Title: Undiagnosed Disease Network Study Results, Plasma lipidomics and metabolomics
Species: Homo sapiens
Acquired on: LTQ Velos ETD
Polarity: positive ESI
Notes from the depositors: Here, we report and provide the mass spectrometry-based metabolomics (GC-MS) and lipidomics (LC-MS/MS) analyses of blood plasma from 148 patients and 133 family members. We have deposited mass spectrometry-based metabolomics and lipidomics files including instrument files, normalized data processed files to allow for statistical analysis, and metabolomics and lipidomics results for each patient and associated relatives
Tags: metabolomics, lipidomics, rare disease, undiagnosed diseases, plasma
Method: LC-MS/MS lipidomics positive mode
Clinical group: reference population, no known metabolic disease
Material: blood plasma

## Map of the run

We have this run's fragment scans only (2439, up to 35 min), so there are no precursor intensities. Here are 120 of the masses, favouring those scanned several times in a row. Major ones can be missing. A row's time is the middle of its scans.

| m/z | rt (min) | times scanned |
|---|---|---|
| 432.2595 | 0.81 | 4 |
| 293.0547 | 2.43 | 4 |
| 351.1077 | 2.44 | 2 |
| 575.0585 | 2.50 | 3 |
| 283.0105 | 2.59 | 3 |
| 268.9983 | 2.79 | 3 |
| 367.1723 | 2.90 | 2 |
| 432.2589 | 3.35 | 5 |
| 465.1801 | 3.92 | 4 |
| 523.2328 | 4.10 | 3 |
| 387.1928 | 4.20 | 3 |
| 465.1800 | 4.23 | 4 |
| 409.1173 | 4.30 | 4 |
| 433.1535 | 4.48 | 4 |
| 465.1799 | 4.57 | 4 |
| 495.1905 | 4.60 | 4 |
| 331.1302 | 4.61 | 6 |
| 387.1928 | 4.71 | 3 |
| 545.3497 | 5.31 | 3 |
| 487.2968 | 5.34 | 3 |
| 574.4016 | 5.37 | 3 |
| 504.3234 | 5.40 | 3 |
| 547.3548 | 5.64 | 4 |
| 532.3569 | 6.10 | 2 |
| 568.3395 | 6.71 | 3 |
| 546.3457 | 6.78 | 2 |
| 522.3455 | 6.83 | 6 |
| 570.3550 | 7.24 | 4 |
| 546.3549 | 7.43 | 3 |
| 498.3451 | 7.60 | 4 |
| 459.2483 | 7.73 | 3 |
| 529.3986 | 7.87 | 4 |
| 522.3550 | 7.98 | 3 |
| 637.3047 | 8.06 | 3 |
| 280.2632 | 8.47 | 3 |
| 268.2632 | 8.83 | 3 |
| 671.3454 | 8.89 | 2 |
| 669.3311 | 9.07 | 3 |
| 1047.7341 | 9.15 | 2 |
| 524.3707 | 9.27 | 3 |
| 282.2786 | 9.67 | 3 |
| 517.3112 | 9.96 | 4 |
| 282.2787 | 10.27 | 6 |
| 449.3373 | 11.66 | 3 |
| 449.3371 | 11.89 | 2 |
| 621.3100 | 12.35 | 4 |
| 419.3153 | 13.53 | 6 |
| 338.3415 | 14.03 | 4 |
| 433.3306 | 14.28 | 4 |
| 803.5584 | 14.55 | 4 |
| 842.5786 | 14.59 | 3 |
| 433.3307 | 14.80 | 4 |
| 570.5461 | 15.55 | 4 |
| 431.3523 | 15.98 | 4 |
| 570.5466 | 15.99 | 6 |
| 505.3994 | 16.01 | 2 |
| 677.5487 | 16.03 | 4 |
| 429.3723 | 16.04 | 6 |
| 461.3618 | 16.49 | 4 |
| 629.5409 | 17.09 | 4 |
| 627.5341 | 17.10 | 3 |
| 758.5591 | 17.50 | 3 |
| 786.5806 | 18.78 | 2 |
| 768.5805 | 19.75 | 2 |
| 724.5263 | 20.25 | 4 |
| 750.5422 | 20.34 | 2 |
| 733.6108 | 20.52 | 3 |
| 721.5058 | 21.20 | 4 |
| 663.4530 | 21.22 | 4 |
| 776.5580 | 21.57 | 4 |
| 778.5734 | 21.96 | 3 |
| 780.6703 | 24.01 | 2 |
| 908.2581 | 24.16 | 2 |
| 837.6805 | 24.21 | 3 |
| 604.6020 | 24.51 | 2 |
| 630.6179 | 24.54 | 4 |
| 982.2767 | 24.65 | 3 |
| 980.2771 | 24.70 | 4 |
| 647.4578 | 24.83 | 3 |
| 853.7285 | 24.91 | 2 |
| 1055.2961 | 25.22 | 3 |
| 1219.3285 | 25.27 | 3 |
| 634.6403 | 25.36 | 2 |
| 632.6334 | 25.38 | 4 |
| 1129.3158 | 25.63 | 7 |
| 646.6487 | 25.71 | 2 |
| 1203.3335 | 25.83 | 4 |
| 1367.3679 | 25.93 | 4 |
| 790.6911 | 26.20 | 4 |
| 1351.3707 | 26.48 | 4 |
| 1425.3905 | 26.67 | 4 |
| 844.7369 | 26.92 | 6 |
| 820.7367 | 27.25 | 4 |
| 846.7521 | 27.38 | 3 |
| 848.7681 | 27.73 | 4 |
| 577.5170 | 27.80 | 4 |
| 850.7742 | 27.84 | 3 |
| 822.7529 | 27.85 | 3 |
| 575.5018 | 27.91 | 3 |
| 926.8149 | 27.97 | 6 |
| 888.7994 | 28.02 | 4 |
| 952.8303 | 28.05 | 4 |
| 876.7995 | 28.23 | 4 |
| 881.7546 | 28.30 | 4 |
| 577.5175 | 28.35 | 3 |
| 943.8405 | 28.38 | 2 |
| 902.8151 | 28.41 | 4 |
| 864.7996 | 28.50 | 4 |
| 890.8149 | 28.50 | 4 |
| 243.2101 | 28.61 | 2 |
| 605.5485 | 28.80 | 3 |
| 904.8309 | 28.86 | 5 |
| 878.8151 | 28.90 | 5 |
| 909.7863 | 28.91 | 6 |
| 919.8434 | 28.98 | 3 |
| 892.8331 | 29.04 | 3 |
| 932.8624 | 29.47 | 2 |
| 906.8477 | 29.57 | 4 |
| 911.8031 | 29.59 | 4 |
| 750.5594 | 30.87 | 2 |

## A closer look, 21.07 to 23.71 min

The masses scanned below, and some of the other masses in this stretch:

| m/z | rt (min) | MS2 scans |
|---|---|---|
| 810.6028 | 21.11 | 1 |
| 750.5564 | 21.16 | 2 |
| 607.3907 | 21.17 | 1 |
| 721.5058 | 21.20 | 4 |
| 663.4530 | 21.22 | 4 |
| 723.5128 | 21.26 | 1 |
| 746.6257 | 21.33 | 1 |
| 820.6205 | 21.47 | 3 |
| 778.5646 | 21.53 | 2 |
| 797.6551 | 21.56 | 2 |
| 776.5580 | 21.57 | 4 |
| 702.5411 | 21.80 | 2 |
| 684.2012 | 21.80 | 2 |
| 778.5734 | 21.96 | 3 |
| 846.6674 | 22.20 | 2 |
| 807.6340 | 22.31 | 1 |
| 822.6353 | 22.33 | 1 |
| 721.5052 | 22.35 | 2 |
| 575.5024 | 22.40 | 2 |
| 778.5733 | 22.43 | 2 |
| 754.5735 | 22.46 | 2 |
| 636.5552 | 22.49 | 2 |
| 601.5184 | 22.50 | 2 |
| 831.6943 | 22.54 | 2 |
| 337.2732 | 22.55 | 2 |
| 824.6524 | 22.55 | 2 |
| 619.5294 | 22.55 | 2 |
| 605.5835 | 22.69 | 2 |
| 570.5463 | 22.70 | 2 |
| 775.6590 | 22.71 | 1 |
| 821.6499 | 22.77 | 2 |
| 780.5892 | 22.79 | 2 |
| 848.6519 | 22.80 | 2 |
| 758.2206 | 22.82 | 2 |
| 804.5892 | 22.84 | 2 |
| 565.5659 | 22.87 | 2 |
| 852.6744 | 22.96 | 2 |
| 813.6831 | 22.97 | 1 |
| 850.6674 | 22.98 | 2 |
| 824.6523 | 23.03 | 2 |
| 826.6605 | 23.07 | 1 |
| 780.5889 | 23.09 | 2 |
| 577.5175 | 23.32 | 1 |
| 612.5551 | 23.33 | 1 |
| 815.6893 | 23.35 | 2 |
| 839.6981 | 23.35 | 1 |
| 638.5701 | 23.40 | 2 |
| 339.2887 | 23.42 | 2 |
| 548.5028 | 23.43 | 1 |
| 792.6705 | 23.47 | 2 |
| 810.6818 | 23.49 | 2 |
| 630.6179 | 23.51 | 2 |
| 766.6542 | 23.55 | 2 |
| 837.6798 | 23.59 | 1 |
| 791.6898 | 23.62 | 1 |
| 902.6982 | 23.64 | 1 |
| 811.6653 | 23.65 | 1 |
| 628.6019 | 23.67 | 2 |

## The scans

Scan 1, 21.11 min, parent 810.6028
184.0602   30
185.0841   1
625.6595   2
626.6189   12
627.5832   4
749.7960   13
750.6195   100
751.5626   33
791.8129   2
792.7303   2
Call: Tentative composition C46H85NO8P+. A better scan would help confirm this.

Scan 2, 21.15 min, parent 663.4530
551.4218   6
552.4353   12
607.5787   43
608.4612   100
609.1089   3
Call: The ion is C42H64O4P+. A better scan would help confirm this. Some main peaks are unassigned, so the spectrum may be mixed.

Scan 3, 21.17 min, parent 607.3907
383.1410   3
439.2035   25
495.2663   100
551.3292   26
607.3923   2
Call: Ion C38H56O4P+, likely [M+H]+ of C38H55O4P; structure open. Likely class: Organic phosphoric acids and derivatives.
Peak formulas, by exact mass: 439.2035 C26H32O4P+; 495.2663 C30H40O4P+; 551.3292 C34H48O4P+ (C4H8 lost); 607.3923 precursor
Chance of each structure for C38H55O4P [M+H]+: CC(C)(C)c1ccc(OP(=O)(Oc2ccc(C(C)(C)C)cc2C(C)(C)C)Oc2ccc(C(C)(C)C)cc2C(C)(C)C)cc1 (in silico) (16%); (2-tert-butylphenyl) bis(2,4-ditert-butylphenyl) phosphate, CC(C)(C)c1ccc(OP(=O)(Oc2ccccc2C(C)(C)C)Oc2ccc(C(C)(C)C)cc2C(C)(C)C)c(C(C)(C)C)c1 (4%); other (80%)

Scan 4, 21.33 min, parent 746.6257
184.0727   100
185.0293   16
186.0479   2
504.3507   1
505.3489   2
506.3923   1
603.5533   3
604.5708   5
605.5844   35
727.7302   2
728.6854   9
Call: Tentative composition C42H86N2O6P+. What was isolated is the M+1 isotope of that ion.

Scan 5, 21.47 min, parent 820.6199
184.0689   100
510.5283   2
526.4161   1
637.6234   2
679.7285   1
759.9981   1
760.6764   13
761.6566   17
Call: Tentative composition C48H87NO7P+.

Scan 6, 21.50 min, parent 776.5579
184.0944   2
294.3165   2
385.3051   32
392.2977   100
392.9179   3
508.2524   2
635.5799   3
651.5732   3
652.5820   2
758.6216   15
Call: The ion is C45H79NO7P+. A better scan would help confirm this.

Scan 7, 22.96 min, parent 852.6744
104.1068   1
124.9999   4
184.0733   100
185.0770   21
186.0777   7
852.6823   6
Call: Probably PC O-42:5, C50H92NO7P, as [M+H]+. What was isolated is the M+2 isotope of that ion.

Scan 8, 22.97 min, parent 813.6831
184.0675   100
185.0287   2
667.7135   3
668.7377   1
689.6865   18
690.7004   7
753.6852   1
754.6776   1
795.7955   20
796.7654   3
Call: Tentative composition C47H94N2O6P+.

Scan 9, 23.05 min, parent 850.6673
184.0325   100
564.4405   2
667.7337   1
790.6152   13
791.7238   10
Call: Tentative composition C50H93NO7P+. A better scan would help confirm this.

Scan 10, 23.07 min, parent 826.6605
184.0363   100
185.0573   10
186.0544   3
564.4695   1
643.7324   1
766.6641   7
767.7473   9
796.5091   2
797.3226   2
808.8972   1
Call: Tentative composition C48H91NO7P+. What was isolated is the M+2 isotope of that ion.

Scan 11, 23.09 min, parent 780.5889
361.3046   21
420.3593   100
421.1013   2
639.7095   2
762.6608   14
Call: Tentative composition C45H83NO7P+. Likely class: Glycerophospholipids. A better scan would help confirm this.
Peak formulas, by exact mass: 420.3593 C23H51NO3P+

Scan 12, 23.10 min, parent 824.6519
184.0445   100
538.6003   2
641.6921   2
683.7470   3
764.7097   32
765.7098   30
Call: Tentative composition C48H91NO7P+.

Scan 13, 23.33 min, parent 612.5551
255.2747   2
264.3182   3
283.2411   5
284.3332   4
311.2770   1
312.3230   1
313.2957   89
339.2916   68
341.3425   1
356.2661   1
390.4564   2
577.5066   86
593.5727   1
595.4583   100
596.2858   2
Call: The ion is C37H74NO5+.

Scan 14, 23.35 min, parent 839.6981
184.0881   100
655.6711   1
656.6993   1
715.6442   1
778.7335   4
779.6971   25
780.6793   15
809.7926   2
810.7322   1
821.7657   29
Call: Ion C49H96N2O6P+, likely [M+H]+ of C49H95N2O6P; structure open. Likely class: Sphingolipids. A better scan would help confirm this.

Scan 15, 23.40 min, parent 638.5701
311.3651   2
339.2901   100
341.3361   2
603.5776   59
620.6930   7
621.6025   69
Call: Ion C39H76NO5+, likely [M+NH4]+ of C39H72O5; structure open. Some main peaks are unassigned, so the spectrum may be mixed.

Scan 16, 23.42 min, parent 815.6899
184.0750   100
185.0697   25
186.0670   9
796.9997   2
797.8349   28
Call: Tentatively the lipid SM 42:2;O2 (C47H93N2O6P, [M+H]+). What was isolated is the M+2 isotope of that ion.

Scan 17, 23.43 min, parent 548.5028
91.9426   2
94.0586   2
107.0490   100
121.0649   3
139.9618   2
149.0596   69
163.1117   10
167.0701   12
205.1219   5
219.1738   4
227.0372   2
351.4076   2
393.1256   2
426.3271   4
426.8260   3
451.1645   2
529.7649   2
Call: [M+NH4]+ of C35H62O3; probably Irganox 1076, CCCCCCCCCCCCCCCCCCOC(=O)CCc1cc(C(C)(C)C)c(O)c(C(C)(C)C)c1 or a near isomer. Likely class: Fatty Acyls.
Peak formulas, by exact mass: 107.0490 C7H7O+; 149.0596 C9H9O2+; 163.1117 C11H15O+; 167.0701 C9H11O3+; 205.1219 C13H17O2+

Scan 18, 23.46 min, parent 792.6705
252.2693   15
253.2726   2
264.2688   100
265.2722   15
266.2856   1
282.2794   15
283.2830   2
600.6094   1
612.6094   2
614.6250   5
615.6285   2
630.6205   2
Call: Tentatively the lipid HexCer 42:2;O2 (C48H91NO8, [M+H-H2O]+).
Peak formulas, by exact mass: 252.2693 C17H34N+; 264.2688 C18H34N+; 282.2794 C18H36NO+; 614.6250 C42H80NO+

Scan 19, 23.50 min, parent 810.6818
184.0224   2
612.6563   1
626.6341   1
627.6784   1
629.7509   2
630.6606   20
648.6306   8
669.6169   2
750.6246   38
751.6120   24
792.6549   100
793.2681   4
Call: Tentative composition C48H92NO8+. A better scan would help confirm this.

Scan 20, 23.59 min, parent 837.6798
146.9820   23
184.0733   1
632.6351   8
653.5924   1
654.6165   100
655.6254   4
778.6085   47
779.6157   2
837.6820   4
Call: Probably SM 42:1;O2, C47H95N2O6P, as [M+Na]+.
Peak formulas, by exact mass: 146.9820 C2H5NaO4P+; 632.6351 C42H82NO2+; 778.6085 C44H86NNaO6P+ (C3H9N lost); 837.6820 precursor

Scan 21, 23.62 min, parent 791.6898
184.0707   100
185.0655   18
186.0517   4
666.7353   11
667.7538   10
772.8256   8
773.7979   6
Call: Tentative composition C45H94N2O6P+. What was isolated is the M+2 isotope of that ion.

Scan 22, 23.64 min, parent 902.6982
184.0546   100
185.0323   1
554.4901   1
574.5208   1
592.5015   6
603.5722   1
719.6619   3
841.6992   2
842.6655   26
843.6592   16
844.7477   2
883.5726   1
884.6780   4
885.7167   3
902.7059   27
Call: Tentative composition C54H97NO7P+. A better scan would help confirm this. Some main peaks are unassigned, so the spectrum may be mixed.

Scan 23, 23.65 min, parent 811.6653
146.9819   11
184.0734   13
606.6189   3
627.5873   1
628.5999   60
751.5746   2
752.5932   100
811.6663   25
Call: Probably SM 40:0;O2, C45H93N2O6P, as [M+Na]+.
Peak formulas, by exact mass: 146.9819 C2H5NaO4P+; 752.5932 C42H84NNaO6P+ (C3H9N lost); 811.6663 precursor

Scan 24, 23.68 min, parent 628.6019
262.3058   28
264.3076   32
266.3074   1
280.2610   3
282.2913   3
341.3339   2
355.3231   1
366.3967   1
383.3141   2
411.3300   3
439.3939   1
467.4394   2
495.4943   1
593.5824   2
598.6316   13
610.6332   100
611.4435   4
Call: Reads as inorganic or metal-containing ion.

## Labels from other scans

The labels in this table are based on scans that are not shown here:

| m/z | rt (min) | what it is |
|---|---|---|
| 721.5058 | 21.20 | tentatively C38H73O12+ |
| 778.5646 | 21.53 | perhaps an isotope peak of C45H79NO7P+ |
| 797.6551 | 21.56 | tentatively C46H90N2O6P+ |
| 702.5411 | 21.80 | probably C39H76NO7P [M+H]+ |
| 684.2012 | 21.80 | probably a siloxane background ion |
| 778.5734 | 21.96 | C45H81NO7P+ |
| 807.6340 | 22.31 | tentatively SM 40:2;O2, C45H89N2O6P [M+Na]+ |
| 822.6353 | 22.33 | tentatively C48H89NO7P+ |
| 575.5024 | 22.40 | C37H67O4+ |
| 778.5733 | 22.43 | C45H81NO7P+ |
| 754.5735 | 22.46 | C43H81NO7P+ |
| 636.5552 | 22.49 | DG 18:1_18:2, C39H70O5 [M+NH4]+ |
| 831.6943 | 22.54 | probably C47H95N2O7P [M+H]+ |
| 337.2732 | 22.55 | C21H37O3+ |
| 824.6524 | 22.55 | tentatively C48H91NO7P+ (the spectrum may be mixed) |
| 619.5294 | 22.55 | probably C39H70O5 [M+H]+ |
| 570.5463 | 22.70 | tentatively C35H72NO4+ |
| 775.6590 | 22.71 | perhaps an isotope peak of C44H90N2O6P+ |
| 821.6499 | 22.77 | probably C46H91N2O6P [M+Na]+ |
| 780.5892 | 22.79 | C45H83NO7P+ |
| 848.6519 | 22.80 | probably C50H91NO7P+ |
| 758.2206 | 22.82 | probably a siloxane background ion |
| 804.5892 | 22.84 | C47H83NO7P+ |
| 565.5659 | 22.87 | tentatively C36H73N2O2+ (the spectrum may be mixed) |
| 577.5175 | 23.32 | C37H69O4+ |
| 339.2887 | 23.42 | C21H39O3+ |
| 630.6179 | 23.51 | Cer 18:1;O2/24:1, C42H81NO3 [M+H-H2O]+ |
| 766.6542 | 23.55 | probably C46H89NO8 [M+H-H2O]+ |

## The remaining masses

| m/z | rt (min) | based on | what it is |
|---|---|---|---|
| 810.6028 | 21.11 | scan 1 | tentatively C46H85NO8P+ |
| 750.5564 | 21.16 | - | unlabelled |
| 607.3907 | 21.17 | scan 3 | probably C38H55O4P [M+H]+ |
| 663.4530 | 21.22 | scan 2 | probably C42H64O4P+ (the spectrum may be mixed) |
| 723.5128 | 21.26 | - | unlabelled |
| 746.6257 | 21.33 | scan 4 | perhaps an isotope peak of C42H86N2O6P+ |
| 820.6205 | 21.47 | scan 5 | tentatively C48H87NO7P+ |
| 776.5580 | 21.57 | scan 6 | probably C45H79NO7P+ |
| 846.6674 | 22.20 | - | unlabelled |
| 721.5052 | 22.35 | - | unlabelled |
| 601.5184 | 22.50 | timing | probably [M+H-H2O]+ of the molecule that gives 619.5294 (C39H70O5) |
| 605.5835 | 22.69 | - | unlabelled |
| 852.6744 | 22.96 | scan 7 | perhaps an isotope peak of C50H93NO7P+ |
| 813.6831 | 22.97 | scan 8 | tentatively C47H94N2O6P+ |
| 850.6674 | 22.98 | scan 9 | tentatively C50H93NO7P+ |
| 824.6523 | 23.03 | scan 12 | tentatively C48H91NO7P+ |
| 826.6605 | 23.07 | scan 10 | perhaps an isotope peak of C48H91NO7P+ |
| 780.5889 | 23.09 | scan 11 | tentatively C45H83NO7P+ |
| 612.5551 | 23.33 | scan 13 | probably C37H74NO5+ |
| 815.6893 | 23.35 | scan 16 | perhaps an isotope peak of C47H94N2O6P+ |
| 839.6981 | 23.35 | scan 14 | probably C49H95N2O6P [M+H]+ |
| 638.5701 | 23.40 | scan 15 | probably C39H72O5 [M+NH4]+ (the spectrum may be mixed) |
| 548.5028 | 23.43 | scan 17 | likely Irganox 1076 or an isomer, C35H62O3 [M+NH4]+, usually a lab contaminant |
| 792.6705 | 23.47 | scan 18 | tentatively HexCer 42:2;O2, C48H91NO8 [M+H-H2O]+ |
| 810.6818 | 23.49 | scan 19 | tentatively C48H92NO8+ |
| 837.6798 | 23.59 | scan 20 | likely SM 42:1;O2, C47H95N2O6P [M+Na]+ |
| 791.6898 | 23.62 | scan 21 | perhaps an isotope peak of C45H94N2O6P+ |
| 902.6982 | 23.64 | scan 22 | tentatively C54H97NO7P+ (the spectrum may be mixed) |
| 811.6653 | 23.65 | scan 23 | likely SM 40:0;O2, C45H93N2O6P [M+Na]+ |
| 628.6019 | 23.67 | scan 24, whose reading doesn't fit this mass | unlabelled |

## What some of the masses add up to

- At 22.55 min, 2 masses probably come from one molecule, C39H70O5: 619.5294 [M+H]+ and 601.5184 [M+H-H2O]+.